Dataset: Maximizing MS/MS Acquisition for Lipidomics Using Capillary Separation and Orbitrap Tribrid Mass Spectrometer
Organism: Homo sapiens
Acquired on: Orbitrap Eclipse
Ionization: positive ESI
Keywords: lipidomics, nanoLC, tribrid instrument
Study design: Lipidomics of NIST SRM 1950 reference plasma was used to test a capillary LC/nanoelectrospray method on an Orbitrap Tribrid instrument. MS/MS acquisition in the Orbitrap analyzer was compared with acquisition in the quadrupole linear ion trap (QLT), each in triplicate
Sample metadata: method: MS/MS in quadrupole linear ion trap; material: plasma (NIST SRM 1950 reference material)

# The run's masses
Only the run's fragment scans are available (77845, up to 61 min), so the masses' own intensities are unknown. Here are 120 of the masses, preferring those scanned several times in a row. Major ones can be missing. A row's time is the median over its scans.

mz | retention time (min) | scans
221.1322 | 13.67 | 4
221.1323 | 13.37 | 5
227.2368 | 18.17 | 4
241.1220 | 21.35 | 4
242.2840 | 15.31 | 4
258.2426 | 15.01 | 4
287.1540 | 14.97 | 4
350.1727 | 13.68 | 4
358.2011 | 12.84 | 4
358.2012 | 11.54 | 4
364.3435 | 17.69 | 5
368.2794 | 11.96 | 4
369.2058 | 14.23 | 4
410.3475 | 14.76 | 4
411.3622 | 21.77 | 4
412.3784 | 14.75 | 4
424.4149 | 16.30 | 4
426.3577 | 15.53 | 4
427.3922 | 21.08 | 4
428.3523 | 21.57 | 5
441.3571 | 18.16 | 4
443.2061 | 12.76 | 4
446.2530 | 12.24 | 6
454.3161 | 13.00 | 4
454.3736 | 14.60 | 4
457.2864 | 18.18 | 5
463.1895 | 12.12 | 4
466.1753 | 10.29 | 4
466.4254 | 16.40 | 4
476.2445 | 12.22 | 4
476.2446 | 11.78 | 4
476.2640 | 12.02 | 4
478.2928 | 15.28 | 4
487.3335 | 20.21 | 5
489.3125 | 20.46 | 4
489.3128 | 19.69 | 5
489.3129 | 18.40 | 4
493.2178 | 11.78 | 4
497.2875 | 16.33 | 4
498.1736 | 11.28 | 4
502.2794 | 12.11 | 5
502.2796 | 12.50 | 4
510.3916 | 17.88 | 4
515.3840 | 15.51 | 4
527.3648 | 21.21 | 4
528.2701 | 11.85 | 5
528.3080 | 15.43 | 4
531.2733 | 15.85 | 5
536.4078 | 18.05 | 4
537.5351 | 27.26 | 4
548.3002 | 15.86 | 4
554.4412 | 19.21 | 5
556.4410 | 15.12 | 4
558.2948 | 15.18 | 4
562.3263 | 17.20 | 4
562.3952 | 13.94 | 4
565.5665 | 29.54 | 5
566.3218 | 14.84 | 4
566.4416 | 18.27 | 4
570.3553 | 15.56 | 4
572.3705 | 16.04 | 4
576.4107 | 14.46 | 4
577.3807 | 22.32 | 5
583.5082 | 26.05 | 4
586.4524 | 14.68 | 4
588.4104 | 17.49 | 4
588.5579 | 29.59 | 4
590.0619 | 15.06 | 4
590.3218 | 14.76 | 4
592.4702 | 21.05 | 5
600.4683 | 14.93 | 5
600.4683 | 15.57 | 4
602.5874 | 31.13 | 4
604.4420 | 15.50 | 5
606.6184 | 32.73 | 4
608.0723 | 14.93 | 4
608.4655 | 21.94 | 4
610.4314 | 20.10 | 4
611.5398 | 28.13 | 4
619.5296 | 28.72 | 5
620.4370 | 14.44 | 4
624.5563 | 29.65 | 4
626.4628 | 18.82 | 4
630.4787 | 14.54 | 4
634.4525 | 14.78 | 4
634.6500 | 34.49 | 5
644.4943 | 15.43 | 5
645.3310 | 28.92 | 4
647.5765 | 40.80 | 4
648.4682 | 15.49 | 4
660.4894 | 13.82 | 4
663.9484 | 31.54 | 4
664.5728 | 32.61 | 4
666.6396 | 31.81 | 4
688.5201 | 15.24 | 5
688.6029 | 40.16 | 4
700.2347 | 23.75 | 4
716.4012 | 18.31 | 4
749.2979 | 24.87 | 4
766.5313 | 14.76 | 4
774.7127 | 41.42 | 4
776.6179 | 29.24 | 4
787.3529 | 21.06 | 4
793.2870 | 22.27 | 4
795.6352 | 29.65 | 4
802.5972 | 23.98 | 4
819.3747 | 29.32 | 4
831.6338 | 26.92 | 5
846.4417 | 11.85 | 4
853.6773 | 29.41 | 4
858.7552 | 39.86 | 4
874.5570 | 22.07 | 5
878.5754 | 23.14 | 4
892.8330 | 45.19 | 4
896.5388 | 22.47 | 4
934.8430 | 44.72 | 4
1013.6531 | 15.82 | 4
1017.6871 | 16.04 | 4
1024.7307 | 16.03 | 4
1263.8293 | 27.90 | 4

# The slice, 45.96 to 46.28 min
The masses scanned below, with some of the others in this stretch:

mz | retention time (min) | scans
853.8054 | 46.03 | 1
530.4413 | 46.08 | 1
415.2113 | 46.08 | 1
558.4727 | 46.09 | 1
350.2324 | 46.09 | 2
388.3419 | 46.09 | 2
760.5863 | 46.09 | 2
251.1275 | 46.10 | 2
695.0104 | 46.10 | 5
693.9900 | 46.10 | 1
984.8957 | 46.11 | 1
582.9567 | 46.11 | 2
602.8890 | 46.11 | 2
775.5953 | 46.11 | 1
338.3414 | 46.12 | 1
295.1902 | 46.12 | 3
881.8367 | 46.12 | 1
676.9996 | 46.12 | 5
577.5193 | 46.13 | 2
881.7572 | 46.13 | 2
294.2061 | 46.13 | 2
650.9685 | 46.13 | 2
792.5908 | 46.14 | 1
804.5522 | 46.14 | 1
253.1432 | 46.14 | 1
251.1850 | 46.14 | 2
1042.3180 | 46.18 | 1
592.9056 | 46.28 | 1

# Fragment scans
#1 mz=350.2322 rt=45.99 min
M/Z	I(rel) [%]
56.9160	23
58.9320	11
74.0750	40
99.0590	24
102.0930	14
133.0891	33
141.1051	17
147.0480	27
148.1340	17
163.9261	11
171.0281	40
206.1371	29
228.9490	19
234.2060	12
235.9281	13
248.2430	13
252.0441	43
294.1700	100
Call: Best ion formula, uncertain: C20H32NO4+.

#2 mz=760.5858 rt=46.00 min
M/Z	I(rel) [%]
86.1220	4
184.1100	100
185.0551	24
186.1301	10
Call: Best ion formula, uncertain: C42H83NO8P+. Estimated probability 0.65.
Assigned peaks: 184.1100 = C6H19NO3P+

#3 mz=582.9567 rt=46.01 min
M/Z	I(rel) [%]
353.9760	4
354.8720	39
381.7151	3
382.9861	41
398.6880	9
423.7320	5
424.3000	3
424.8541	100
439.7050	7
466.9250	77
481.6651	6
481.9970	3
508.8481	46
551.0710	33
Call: Likely inorganic or metal-containing ion. Estimated probability 0.65.

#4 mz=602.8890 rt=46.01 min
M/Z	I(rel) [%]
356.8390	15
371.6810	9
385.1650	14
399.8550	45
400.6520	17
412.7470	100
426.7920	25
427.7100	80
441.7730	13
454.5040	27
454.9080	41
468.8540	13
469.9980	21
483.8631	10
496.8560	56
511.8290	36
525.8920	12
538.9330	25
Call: Likely inorganic or metal-containing ion. Estimated probability 0.65.

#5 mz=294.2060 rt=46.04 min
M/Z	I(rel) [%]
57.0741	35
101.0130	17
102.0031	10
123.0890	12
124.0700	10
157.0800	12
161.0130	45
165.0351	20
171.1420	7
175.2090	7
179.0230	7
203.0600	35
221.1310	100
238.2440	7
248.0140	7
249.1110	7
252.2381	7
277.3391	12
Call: Composition C17H28NO3+; not identified further. This scan alone may not settle the call. Some main peaks are unassigned, so the spectrum may be mixed.

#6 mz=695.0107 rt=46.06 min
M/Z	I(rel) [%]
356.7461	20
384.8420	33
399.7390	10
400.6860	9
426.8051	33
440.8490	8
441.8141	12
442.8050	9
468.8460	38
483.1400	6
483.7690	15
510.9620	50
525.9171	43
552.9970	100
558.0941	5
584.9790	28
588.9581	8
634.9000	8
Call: Likely inorganic or metal-containing ion. Estimated probability 0.65.

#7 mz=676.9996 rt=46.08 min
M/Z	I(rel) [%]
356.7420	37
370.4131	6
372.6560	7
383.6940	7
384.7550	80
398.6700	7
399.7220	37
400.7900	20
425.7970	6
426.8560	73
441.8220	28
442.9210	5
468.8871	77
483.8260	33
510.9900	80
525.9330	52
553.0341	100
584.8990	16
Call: Likely inorganic or metal-containing ion. Estimated probability 0.65.

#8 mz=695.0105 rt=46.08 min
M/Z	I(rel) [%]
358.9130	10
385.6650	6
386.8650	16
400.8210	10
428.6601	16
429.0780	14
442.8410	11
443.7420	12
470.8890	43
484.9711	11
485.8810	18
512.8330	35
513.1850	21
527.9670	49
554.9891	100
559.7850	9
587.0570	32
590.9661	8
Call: Likely inorganic or metal-containing ion. Estimated probability 0.65.

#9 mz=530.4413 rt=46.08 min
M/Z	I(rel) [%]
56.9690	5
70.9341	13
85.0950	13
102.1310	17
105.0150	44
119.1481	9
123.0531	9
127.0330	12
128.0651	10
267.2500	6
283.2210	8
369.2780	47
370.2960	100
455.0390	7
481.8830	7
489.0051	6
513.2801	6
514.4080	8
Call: Best ion formula, uncertain: C30H60NO6+. Some main peaks are unassigned, so the spectrum may be mixed.

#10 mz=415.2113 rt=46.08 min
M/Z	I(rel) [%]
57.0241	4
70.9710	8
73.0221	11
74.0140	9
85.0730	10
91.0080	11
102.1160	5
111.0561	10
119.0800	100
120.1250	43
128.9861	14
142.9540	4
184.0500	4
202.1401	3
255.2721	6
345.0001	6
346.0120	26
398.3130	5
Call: Best ion formula, uncertain: C24H31O6+. This scan alone may not settle the call. Some main peaks are unassigned, so the spectrum may be mixed.

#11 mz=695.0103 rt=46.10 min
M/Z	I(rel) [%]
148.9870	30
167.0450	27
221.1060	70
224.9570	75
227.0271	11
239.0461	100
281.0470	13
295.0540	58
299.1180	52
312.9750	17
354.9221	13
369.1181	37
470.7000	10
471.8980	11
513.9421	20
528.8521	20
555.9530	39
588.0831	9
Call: Likely inorganic or metal-containing ion. This scan alone may not settle the call. Estimated probability 0.78.

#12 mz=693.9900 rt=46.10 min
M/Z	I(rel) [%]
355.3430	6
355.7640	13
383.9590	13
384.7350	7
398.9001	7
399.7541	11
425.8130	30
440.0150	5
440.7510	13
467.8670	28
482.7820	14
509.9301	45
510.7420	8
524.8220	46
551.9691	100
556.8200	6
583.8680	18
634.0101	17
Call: Likely inorganic or metal-containing ion. Estimated probability 0.65.

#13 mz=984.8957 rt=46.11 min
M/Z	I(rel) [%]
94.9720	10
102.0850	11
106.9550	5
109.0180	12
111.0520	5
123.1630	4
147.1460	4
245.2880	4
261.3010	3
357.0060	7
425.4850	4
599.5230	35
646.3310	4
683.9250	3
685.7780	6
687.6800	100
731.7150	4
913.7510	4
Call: Best ion formula, uncertain: C63H118NO6+.

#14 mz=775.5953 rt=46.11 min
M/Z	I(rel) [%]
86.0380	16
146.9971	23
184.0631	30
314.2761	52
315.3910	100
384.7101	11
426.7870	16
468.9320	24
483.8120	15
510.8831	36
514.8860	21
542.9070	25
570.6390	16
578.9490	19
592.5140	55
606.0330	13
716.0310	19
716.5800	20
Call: Best ion formula, uncertain: C42H84N2O8P+. Some main peaks are unassigned, so the spectrum may be mixed.

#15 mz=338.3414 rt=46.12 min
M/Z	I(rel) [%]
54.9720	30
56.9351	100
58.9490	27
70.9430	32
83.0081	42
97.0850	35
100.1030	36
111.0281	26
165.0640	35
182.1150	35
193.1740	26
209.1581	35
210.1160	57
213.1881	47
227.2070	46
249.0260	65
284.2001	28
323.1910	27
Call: No annotation.

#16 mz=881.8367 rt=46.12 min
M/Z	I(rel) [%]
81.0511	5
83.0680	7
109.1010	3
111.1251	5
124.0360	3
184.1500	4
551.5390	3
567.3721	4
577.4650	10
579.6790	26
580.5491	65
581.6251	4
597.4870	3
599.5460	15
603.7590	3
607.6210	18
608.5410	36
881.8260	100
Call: Best ion formula, uncertain: C55H110NO6+. What was isolated is the M+1 isotope of that ion.

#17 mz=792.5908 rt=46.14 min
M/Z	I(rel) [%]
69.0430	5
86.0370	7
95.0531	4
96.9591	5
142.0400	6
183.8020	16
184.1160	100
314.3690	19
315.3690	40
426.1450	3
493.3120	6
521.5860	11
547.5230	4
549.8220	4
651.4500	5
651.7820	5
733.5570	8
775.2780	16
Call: Best ion formula, uncertain: C46H83NO7P+. This scan alone may not settle the call. Some main peaks are unassigned, so the spectrum may be mixed.

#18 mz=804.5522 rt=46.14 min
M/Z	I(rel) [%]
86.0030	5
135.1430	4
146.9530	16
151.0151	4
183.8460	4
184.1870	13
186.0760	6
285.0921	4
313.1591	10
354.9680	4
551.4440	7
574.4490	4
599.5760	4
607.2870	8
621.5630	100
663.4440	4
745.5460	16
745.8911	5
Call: Best ion formula, uncertain: C44H80NNaO8P+. This ion alone may not settle the call. Estimated probability 0.52.
Assigned peaks: 599.5760 = C41H75O2+; 186.0760 = C8H12NO4+

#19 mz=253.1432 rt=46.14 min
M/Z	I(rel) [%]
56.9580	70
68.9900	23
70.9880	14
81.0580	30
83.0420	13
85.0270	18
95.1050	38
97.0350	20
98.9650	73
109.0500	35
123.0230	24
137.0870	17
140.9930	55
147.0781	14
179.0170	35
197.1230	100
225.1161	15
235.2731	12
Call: Unassigned.

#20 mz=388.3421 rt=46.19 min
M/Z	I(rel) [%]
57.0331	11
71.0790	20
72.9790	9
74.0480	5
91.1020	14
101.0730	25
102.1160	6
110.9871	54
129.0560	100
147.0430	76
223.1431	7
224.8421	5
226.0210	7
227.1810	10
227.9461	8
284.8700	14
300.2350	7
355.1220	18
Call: Best ion formula, uncertain: C22H46NO4+.

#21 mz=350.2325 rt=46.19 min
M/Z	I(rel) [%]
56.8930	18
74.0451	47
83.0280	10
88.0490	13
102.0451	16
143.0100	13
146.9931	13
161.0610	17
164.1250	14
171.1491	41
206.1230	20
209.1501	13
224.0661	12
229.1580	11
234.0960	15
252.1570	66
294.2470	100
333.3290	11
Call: Best ion formula, uncertain: C20H32NO4+. Some main peaks are unassigned, so the spectrum may be mixed.

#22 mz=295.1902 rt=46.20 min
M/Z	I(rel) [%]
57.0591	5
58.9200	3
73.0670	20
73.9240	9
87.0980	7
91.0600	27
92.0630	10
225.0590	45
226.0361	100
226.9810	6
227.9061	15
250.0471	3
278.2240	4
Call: Likely siloxane background ion. This scan alone may not settle the call. Estimated probability 0.93.

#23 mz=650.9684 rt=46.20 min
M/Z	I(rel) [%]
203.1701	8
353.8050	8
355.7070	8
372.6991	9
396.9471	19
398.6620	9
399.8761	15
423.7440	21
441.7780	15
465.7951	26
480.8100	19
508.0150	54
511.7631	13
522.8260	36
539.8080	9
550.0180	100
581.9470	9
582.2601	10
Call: Likely inorganic or metal-containing ion. Estimated probability 0.65.

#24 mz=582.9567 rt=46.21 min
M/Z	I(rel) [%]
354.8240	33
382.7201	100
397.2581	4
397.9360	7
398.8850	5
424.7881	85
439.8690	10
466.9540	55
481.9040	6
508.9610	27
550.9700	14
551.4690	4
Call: Likely inorganic or metal-containing ion. Estimated probability 0.65.

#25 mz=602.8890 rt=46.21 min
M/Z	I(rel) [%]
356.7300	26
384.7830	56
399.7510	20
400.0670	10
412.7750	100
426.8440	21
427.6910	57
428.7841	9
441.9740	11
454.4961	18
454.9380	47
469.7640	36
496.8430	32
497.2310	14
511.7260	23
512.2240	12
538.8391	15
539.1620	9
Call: Likely inorganic or metal-containing ion. Estimated probability 0.65.

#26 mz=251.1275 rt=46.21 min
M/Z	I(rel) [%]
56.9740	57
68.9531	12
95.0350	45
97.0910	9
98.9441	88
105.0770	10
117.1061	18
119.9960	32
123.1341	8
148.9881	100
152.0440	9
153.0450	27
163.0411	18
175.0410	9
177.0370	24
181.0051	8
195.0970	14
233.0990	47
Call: No annotation.

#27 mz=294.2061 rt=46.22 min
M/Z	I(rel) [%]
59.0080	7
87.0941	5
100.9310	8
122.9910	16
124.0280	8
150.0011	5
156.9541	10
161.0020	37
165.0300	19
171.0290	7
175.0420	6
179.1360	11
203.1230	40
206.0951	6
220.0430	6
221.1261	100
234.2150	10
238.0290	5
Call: Best ion formula, uncertain: C17H28NO3+. Some main peaks are unassigned, so the spectrum may be mixed.

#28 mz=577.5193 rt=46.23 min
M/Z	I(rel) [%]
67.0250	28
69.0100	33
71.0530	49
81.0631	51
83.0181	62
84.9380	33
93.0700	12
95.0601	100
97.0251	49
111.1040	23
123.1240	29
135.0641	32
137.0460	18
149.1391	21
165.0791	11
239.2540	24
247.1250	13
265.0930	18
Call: Unassigned.

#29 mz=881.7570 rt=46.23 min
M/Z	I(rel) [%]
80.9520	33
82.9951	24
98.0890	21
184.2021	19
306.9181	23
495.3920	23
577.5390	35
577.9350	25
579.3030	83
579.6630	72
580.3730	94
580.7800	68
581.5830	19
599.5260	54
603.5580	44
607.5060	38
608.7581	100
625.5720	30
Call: Best ion formula, uncertain: C55H102NaO6+. This ion alone may not settle the call.

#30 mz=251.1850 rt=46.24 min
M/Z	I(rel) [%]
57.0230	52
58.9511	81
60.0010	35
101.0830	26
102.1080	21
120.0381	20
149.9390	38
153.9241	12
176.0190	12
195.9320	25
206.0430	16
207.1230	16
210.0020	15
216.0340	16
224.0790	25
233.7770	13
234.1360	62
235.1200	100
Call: No annotation.

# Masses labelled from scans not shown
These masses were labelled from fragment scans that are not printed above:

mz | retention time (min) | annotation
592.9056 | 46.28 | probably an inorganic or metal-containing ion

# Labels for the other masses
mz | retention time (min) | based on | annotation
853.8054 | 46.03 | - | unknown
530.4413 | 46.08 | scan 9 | tentatively C30H60NO6+ (the spectrum may be mixed)
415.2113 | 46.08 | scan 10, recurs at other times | tentatively C24H31O6+ (the spectrum may be mixed) (perhaps background, or a peak's tail)
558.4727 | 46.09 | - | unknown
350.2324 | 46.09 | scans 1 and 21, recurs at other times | tentatively C20H32NO4+ (perhaps background, or a peak's tail)
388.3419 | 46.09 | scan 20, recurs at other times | tentatively C22H46NO4+ (perhaps background, or a peak's tail)
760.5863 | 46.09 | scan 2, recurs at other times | tentatively C42H83NO8P+ (perhaps background, or a peak's tail)
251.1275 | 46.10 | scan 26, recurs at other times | unknown (perhaps background, or a peak's tail)
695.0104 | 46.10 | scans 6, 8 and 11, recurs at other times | probably an inorganic or metal-containing ion (perhaps background, or a peak's tail)
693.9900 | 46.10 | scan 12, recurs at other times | probably an inorganic or metal-containing ion (perhaps background, or a peak's tail)
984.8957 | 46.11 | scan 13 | tentatively C63H118NO6+
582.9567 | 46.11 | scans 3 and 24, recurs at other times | probably an inorganic or metal-containing ion (perhaps background, or a peak's tail)
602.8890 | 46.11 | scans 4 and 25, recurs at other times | probably an inorganic or metal-containing ion (perhaps background, or a peak's tail)
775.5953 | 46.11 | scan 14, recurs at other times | tentatively C42H84N2O8P+ (the spectrum may be mixed) (perhaps background, or a peak's tail)
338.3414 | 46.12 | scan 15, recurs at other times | unknown (perhaps background, or a peak's tail)
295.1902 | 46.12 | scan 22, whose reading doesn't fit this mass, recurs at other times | unknown (perhaps background, or a peak's tail)
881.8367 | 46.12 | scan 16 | perhaps an isotope peak of C55H110NO6+
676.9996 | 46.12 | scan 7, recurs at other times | probably an inorganic or metal-containing ion (perhaps background, or a peak's tail)
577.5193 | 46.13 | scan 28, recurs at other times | unknown (perhaps background, or a peak's tail)
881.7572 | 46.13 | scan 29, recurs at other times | tentatively C55H102NaO6+ (perhaps background, or a peak's tail)
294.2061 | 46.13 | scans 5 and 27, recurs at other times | probably C17H28NO3+ (the spectrum may be mixed) (perhaps background, or a peak's tail)
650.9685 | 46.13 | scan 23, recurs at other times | probably an inorganic or metal-containing ion (perhaps background, or a peak's tail)
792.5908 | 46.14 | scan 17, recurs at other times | tentatively C46H83NO7P+ (the spectrum may be mixed) (perhaps background, or a peak's tail)
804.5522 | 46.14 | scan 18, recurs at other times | tentatively C44H80NNaO8P+ (perhaps background, or a peak's tail)
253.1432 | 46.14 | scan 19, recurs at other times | unknown (perhaps background, or a peak's tail)
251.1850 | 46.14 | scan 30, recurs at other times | unknown (perhaps background, or a peak's tail)
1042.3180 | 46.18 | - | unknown